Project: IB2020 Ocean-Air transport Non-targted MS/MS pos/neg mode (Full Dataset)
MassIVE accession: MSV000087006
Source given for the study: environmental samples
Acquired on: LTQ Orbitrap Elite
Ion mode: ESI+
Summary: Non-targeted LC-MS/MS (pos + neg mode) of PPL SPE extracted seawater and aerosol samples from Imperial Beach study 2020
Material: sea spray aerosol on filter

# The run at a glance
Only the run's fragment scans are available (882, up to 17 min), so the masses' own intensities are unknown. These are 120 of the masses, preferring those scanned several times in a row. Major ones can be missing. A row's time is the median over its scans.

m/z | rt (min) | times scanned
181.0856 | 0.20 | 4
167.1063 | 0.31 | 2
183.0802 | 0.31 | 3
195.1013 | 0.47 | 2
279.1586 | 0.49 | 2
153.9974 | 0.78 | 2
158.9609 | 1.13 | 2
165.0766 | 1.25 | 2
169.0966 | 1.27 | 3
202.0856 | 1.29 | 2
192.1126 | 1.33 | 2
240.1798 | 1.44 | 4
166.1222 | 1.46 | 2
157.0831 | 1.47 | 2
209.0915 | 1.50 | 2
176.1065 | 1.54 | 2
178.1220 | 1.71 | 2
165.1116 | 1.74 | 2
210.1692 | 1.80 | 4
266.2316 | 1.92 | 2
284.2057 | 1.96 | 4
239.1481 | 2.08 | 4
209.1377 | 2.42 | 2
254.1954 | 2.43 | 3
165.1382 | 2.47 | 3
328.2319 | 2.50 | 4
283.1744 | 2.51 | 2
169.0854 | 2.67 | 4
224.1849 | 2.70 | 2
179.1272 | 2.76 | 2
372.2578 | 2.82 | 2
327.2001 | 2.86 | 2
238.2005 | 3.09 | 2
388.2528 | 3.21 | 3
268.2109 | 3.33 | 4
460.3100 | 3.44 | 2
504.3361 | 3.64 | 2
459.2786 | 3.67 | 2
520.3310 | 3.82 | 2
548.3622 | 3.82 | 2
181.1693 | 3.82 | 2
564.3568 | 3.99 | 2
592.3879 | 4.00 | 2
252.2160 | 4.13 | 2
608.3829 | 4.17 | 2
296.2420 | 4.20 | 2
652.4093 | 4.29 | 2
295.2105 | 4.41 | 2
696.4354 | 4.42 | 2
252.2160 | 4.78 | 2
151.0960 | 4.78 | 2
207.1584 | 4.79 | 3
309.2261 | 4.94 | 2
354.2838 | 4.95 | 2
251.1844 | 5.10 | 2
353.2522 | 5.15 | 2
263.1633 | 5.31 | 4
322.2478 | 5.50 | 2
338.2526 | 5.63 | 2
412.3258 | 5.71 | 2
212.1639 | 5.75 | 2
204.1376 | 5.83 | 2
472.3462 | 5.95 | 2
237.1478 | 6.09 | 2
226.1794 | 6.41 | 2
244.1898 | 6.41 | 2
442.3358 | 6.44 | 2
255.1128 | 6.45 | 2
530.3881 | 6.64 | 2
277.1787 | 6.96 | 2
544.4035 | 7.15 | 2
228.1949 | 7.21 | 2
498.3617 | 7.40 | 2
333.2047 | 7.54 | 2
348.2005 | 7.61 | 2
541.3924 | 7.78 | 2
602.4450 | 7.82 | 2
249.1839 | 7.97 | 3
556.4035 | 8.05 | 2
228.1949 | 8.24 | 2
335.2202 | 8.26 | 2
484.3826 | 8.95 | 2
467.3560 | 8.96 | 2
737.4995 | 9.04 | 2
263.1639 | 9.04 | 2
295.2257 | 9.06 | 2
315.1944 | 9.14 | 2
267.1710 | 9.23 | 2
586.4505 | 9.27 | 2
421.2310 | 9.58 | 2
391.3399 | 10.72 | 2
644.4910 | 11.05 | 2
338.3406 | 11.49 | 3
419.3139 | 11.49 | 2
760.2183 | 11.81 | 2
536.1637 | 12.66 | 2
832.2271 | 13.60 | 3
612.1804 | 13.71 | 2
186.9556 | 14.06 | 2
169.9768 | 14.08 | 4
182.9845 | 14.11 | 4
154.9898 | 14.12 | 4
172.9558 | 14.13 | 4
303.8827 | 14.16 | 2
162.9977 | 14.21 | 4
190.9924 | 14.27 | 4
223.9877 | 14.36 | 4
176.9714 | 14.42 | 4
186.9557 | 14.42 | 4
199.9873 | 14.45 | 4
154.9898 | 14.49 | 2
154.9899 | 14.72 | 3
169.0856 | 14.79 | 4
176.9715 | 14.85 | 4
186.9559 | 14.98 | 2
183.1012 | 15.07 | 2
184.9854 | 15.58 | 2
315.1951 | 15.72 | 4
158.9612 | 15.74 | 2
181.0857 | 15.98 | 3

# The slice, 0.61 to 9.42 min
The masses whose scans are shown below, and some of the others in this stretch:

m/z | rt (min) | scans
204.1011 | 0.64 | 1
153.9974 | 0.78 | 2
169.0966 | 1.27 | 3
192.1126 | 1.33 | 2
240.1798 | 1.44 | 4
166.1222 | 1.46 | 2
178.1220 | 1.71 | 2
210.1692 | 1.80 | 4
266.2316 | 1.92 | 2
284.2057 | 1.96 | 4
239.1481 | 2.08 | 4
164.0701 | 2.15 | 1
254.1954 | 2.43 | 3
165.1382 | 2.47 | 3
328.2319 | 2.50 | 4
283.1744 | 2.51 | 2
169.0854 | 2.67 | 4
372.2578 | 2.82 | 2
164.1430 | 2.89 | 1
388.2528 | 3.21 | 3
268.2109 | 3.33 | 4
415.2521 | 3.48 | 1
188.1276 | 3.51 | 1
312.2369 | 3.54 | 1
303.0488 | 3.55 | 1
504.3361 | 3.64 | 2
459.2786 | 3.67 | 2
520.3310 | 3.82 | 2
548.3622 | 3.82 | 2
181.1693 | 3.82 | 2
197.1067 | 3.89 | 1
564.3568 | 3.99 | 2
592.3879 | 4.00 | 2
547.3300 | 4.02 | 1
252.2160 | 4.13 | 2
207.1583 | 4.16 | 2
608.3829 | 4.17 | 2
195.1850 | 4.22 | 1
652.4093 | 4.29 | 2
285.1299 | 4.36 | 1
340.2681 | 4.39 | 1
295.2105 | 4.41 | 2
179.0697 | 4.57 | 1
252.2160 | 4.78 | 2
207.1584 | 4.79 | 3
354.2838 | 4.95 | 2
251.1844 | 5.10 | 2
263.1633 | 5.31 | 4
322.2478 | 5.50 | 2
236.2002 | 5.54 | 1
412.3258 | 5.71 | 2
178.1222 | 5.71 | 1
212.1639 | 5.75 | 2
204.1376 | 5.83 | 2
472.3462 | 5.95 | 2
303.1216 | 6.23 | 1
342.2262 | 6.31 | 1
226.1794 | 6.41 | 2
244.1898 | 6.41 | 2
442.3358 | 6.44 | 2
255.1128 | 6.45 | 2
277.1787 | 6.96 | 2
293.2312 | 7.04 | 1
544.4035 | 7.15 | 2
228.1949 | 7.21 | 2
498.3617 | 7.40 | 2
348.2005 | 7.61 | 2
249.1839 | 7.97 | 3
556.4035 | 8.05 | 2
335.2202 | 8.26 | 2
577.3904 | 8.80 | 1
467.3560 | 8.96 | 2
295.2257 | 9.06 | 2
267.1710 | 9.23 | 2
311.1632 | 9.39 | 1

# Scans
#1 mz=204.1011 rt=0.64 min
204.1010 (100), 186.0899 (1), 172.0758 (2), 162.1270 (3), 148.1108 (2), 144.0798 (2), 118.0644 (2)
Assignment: Ion C12H14NO2+, likely [M+H]+ of C12H13NO2; structure open.
Peak formulas, by exact mass:
- 118.0644 C8H8N+
- 144.0798 C10H10N+
- 148.1108 C10H14N+
- 172.0758 C11H10NO+
- 186.0899 C12H12NO+
- 204.1010 C12H14NO2+ precursor

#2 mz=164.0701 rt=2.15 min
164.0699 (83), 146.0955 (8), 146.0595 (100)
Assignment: Ion C9H10NO2+, likely [M+H]+ of C9H9NO2; structure open.
Peak formulas, by exact mass:
- 146.0595 C9H8NO+
- 164.0699 C9H10NO2+ precursor
Chance of each structure for C9H9NO2 [M+H]+:
- 3-hydroxy-3-methyloxindole, CC1(O)C(=O)Nc2ccccc21 (0.33)
- not listed (0.67)

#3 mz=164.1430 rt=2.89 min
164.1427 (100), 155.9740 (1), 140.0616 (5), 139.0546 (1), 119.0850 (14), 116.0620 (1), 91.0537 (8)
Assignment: Ion formula C11H18N+; adduct and structure open.
Peak formulas, by exact mass:
- 91.0537 C7H7+
- 119.0850 C9H11+
- 164.1427 C11H18N+ precursor

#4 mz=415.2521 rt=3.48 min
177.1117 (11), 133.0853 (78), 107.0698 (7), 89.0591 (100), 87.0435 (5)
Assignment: [M+H]+ of C18H38O10; best candidate, uncertain: Nonaethylene glycol, OCCOCCOCCOCCOCCOCCOCCOCCOCCO. Class: Organooxygen compounds.
Peak formulas, by exact mass:
- 87.0435 C4H7O2+
- 89.0591 C4H9O2+
- 107.0698 C4H11O3+
- 133.0853 C6H13O3+
- 177.1117 C8H17O4+
Chance of each structure for C18H38O10 [M+H]+:
- Nonaethylene glycol, OCCOCCOCCOCCOCCOCCOCCOCCOCCO (0.59)
- not listed (0.41)

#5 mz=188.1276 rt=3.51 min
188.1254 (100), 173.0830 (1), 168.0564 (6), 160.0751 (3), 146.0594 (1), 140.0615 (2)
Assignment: Ion formula C9H18NO3+; adduct and structure open. A better scan would help confirm this.

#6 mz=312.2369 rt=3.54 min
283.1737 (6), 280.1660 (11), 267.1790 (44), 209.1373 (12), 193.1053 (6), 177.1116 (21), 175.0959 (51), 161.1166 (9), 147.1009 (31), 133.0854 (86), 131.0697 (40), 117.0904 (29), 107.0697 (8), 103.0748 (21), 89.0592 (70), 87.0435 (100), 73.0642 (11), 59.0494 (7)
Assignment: Ion C14H34NO6+, likely [M+NH4]+ of C14H30O6; structure open.
Peak formulas, by exact mass:
- 59.0494 C3H7O+
- 73.0642 C4H9O+
- 87.0435 C4H7O2+
- 89.0592 C4H9O2+
- 103.0748 C5H11O2+
- 107.0697 C4H11O3+
- 117.0904 C6H13O2+
- 131.0697 C6H11O3+
- 133.0854 C6H13O3+
- 147.1009 C7H15O3+
- 161.1166 C8H17O3+
- 209.1373 C9H21O5+
- 267.1790 C12H27O6+

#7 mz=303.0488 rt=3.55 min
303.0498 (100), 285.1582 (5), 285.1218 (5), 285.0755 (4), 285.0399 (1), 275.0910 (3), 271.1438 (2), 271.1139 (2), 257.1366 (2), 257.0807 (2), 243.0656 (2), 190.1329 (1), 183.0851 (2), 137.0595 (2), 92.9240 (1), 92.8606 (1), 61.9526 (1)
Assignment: Ion formula probably C15H11O7+. A better scan would help confirm this.

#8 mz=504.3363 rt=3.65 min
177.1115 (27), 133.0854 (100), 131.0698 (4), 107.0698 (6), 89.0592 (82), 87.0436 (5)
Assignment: [M+NH4]+ of C22H46O11; best candidate, uncertain: CCOCCOCCOCCOCCOCCOCCOCCOCCOCCOCCO.
Peak formulas, by exact mass:
- 87.0436 C4H7O2+
- 89.0592 C4H9O2+
- 107.0698 C4H11O3+
- 131.0698 C6H11O3+
- 133.0854 C6H13O3+
- 177.1115 C8H17O4+
Chance of each structure for C22H46O11 [M+NH4]+:
- CCOCCOCCOCCOCCOCCOCCOCCOCCOCCOCCO (0.64)
- OCCOCCOCCOCCOCCCCOCCOCCOCCOCCOCCO (0.03)
- not listed (0.33)

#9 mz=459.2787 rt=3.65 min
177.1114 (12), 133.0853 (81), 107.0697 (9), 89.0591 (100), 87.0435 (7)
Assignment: [M+H]+ of C20H42O11, probably decaethylene glycol, OCCOCCOCCOCCOCCOCCOCCOCCOCCOCCO.
Peak formulas, by exact mass:
- 87.0435 C4H7O2+
- 89.0591 C4H9O2+ (*CCOCCO)
- 107.0697 C4H11O3+ (*OCCOCCO)
- 133.0853 C6H13O3+ (*CCOCCOCCO)
- 177.1114 C8H17O4+ (*CCOCCOCCOCCO)
Chance of each structure for C20H42O11 [M+H]+:
- decaethylene glycol, OCCOCCOCCOCCOCCOCCOCCOCCOCCOCCO (0.72)
- not listed (0.28)

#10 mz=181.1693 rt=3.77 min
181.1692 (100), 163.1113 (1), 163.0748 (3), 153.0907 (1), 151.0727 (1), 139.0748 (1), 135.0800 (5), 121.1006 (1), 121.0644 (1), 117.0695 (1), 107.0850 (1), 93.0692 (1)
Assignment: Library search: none. No formula scored well. By mass alone: 121.1006 C9H13+, 107.0850 C8H11+, 93.0692 C7H9+.

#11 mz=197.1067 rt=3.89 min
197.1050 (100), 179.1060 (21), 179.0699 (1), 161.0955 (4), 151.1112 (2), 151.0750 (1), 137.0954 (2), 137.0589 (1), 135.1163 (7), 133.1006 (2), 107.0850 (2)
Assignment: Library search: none. No formula scored well. By mass alone: 135.1163 C10H15+, 133.1006 C10H13+, 107.0850 C8H11+.

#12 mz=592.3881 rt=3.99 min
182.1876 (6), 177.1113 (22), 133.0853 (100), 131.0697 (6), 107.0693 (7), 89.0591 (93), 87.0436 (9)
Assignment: Ion C26H58NO13+, likely [M+NH4]+ of C26H54O13; structure open.
Peak formulas, by exact mass:
- 87.0436 C4H7O2+
- 89.0591 C4H9O2+
- 107.0693 C4H11O3+
- 131.0697 C6H11O3+
- 133.0853 C6H13O3+
- 177.1113 C8H17O4+
Chance of each structure for C26H54O13 [M+NH4]+:
- CCOCCOCCOCCOCCOCCOCCOCCOCCOCCOCCOCCOCCO (0.43)
- OCCOCCOCCOCCOCCOCCCCOCCOCCOCCOCCOCCOCCO (0.05)
- not listed (0.52)

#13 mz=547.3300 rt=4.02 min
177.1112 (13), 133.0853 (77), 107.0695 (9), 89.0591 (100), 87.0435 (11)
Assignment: [M+H]+ of C24H50O13, probably dodecaethylene glycol, OCCOCCOCCOCCOCCOCCOCCOCCOCCOCCOCCOCCO.
Peak formulas, by exact mass:
- 87.0435 C4H7O2+
- 89.0591 C4H9O2+ (*CCOCCO)
- 107.0695 C4H11O3+ (*OCCOCCO)
- 133.0853 C6H13O3+ (*CCOCCOCCO)
- 177.1112 C8H17O4+ (*CCOCCOCCOCCO)
Chance of each structure for C24H50O13 [M+H]+:
- dodecaethylene glycol, OCCOCCOCCOCCOCCOCCOCCOCCOCCOCCOCCOCCO (0.84)
- not listed (0.16)

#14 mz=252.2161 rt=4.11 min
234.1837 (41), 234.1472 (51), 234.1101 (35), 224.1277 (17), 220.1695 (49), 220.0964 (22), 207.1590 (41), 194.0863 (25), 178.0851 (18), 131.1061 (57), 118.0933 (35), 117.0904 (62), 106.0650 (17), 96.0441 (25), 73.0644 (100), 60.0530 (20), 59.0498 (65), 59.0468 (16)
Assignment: Ion formula probably C12H30NO4+. A better scan would help confirm this.

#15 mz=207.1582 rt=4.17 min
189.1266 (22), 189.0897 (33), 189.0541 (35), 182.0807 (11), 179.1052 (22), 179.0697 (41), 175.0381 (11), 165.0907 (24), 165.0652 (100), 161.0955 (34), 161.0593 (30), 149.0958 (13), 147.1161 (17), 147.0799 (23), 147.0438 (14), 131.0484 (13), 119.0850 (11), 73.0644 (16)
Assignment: Ion formula C10H23O4+; adduct and structure open. A better scan would help confirm this.

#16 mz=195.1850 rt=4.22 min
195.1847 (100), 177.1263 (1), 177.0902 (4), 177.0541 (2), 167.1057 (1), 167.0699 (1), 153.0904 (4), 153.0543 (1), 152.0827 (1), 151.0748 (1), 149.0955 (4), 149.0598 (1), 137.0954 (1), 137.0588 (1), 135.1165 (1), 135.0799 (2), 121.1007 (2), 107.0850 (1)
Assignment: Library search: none. No formula scored well. By mass alone: 135.1165 C10H15+, 121.1007 C9H13+, 107.0850 C8H11+.

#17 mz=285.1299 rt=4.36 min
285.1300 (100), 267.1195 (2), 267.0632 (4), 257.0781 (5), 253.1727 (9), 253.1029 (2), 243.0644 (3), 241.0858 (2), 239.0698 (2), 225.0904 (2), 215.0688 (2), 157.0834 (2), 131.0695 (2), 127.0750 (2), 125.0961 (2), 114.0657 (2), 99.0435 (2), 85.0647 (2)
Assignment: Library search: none. No formula scored well. Losses from the precursor: H2O to 267.1195, CH4O to 253.1029. By mass alone: 131.0695 C6H11O3+, 127.0750 C7H11O2+, 114.0657 C4H8N3O+, 99.0435 C5H7O2+, 85.0647 C5H9O+.

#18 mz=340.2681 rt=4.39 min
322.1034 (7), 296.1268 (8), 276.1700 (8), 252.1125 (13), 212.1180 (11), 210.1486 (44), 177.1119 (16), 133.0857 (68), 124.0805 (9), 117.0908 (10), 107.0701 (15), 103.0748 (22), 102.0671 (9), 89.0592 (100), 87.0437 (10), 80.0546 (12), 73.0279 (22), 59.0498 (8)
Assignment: Ion formula probably C16H38NO6+.
Peak formulas, by exact mass:
- 59.0498 C3H7O+
- 73.0279 C3H5O2+
- 87.0437 C4H7O2+
- 89.0592 C4H9O2+
- 103.0748 C5H11O2+
- 107.0701 C4H11O3+
- 117.0908 C6H13O2+
- 133.0857 C6H13O3+
- 177.1119 C8H17O4+

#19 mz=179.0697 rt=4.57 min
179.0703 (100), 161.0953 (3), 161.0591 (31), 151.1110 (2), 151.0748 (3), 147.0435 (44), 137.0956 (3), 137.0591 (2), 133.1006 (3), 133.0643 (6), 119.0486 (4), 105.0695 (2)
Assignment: [M+H]+, C10H10O3, COc1cc(C=CC=O)ccc1O, Coniferyl aldehyde [level 2].
Peak formulas, by exact mass:
- 105.0695 C8H9+
- 119.0486 C8H7O+
- 133.0643 C9H9O+
- 147.0435 C9H7O2+ coumaroyl acylium
- 151.0748 C9H11O2+
- 161.0591 C10H9O2+
- 179.0703 C10H11O3+ precursor

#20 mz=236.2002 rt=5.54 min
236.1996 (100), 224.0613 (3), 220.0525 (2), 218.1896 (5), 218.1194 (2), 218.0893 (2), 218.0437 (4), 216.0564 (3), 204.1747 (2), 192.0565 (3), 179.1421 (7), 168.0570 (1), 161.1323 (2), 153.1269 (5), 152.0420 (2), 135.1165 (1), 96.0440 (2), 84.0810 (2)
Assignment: Ion formula probably C15H26NO+. The call may need more than this one scan.

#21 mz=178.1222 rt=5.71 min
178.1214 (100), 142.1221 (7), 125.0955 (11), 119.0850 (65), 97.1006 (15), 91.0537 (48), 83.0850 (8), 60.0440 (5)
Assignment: Ion formula C11H16NO+; adduct and structure open.
Peak formulas, by exact mass:
- 60.0440 C2H6NO+
- 83.0850 C6H11+
- 91.0537 C7H7+
- 97.1006 C7H13+
- 119.0850 C9H11+
- 125.0955 C8H13O+
- 178.1214 C11H16NO+ precursor

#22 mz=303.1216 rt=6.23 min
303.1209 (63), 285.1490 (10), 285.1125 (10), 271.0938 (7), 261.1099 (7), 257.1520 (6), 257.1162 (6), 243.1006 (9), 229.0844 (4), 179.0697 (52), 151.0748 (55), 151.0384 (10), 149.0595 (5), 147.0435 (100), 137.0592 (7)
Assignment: Ion C17H19O5+, likely [M+H]+ of C17H18O5; structure open.
Peak formulas, by exact mass:
- 137.0592 C8H9O2+
- 147.0435 C9H7O2+
- 149.0595 C9H9O2+
- 151.0384 C8H7O3+
- 151.0748 C9H11O2+
- 179.0697 C10H11O3+
- 229.0844 C14H13O3+
- 243.1006 C15H15O3+
- 257.1162 C16H17O3+
- 303.1209 C17H19O5+ precursor
Chance of each structure for C17H18O5 [M+H]+:
- 1,2-bis(4-hydroxy-3-methoxyphenyl)propan-1-one, COc1cc(C(=O)C(C)c2ccc(O)c(OC)c2)ccc1O (0.17)
- not listed (0.83)

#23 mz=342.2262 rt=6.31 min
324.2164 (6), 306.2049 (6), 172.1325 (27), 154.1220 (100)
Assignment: Ion C18H32NO5+, likely [M+H]+ of C18H31NO5; structure open.
Peak formulas, by exact mass:
- 154.1220 C9H16NO+
- 172.1325 C9H18NO2+
- 306.2049 C18H28NO3+
- 324.2164 C18H30NO4+
Chance of each structure for C18H31NO5 [M+H]+:
- O=C(O)CCCCCCCC(=O)NCC1(CC(=O)O)CCCCC1 (in silico) (0.12)
- not listed (0.88)

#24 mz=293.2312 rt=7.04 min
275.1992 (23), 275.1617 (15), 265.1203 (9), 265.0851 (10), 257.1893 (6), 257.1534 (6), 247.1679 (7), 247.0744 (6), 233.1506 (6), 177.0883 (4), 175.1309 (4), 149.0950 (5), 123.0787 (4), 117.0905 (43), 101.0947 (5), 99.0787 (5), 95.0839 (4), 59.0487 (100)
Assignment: Ion C15H33O5+, likely [M+H]+ of C15H32O5; structure open.
Peak formulas, by exact mass:
- 59.0487 C3H7O+
- 101.0947 C6H13O+
- 117.0905 C6H13O2+
- 149.0950 C10H13O+
Chance of each structure for C15H32O5 [M+H]+:
- CC(O)COC(C)COC(C)COC(C)COC(C)C (0.10)
- not listed (0.90)

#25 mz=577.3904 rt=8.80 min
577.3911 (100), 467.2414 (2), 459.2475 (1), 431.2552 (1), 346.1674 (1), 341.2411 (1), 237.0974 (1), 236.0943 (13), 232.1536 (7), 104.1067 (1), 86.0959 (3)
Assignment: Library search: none. No formula scored well. By mass alone: 104.1067 C5H14NO+, 86.0959 C5H12N+.

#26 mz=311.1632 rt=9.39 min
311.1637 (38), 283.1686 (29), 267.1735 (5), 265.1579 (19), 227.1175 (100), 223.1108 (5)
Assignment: Ion formula C20H23O3+; adduct and structure open.

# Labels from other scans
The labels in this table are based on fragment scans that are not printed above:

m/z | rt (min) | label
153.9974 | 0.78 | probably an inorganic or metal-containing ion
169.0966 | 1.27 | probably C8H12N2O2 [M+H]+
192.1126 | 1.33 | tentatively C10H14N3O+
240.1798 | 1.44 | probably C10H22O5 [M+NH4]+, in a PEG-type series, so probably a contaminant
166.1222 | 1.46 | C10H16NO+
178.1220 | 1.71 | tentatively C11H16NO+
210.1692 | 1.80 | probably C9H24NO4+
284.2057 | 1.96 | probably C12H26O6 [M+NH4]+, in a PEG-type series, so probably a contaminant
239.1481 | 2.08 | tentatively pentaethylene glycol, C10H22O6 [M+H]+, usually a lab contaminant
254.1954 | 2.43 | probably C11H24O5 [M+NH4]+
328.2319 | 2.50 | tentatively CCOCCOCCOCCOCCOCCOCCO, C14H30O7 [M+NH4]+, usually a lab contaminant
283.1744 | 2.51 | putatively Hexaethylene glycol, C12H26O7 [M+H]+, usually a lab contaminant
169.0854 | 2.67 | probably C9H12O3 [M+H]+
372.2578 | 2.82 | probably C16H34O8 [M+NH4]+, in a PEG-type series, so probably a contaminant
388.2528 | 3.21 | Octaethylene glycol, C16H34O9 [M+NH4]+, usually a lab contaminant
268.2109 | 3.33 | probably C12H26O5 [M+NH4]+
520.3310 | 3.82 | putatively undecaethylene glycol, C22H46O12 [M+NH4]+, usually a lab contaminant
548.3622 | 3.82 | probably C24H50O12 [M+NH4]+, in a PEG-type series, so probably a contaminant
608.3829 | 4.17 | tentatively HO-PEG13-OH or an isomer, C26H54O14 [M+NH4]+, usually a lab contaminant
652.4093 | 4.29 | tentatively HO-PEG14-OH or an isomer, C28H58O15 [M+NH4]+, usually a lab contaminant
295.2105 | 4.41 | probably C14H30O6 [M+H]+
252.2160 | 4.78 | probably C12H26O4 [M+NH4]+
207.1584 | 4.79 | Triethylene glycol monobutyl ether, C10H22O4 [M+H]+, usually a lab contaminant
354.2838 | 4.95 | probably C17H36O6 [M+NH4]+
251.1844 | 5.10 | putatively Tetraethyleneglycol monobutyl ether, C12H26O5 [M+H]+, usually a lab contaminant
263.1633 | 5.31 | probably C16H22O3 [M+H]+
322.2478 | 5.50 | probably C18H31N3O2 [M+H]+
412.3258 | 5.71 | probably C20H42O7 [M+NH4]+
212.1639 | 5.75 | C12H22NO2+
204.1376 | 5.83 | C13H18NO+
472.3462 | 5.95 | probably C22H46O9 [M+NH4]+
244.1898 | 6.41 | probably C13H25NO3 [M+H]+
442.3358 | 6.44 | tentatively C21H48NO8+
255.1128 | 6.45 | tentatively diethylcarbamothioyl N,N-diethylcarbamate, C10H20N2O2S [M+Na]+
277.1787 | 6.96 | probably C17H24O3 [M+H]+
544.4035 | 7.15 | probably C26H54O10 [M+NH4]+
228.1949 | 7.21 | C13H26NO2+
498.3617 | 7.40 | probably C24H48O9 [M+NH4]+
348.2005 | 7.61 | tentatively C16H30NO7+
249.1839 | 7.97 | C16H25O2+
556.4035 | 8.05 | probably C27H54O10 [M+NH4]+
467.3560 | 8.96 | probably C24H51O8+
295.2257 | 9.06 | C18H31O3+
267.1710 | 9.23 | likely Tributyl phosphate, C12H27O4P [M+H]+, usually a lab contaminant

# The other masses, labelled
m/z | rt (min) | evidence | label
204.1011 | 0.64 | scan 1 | probably C12H13NO2 [M+H]+
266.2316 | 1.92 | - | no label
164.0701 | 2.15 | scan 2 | probably C9H9NO2 [M+H]+
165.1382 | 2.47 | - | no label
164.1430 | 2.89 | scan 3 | C11H18N+
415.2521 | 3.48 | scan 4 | tentatively Nonaethylene glycol, C18H38O10 [M+H]+, usually a lab contaminant
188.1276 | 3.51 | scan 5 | probably C9H18NO3+
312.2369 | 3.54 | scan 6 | probably C14H30O6 [M+NH4]+
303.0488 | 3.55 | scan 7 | tentatively C15H11O7+
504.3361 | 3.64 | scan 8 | tentatively CCOCCOCCOCCOCCOCCOCCOCCOCCOCCOCCO, C22H46O11 [M+NH4]+, usually a lab contaminant
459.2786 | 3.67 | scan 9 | likely decaethylene glycol, C20H42O11 [M+H]+, usually a lab contaminant
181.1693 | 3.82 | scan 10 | no label
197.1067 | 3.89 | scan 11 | no label
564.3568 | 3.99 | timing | probably [M+NH4]+ of the molecule that gives 547.3300 (likely dodecaethylene glycol), usually a lab contaminant
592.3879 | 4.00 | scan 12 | probably C26H54O13 [M+NH4]+, in a PEG-type series, so probably a contaminant
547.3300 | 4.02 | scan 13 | likely dodecaethylene glycol, C24H50O13 [M+H]+, usually a lab contaminant
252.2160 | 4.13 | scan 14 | tentatively C12H30NO4+
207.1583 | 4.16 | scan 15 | probably C10H23O4+
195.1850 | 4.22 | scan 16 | no label
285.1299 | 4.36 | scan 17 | no label
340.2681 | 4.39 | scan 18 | tentatively C16H38NO6+
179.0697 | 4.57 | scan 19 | putatively Coniferyl aldehyde, C10H10O3 [M+H]+
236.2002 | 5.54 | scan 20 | tentatively C15H26NO+
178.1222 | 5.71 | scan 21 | C11H16NO+
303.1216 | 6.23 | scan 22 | probably C17H18O5 [M+H]+
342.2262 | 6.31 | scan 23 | probably C18H31NO5 [M+H]+
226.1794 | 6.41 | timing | probably [M+H-H2O]+ of the molecule that gives 244.1898 (C13H25NO3)
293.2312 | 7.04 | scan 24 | probably C15H32O5 [M+H]+
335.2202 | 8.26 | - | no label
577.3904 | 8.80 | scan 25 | no label
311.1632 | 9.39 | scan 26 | probably C20H23O3+

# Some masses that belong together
- At 4.02 min, 2 masses probably come from one molecule, likely dodecaethylene glycol (C24H50O13), usually a lab contaminant: 547.3300 [M+H]+ and 564.3568 [M+NH4]+.
- At 6.41 min, 2 masses probably come from one molecule, C13H25NO3: 244.1898 [M+H]+ and 226.1794 [M+H-H2O]+.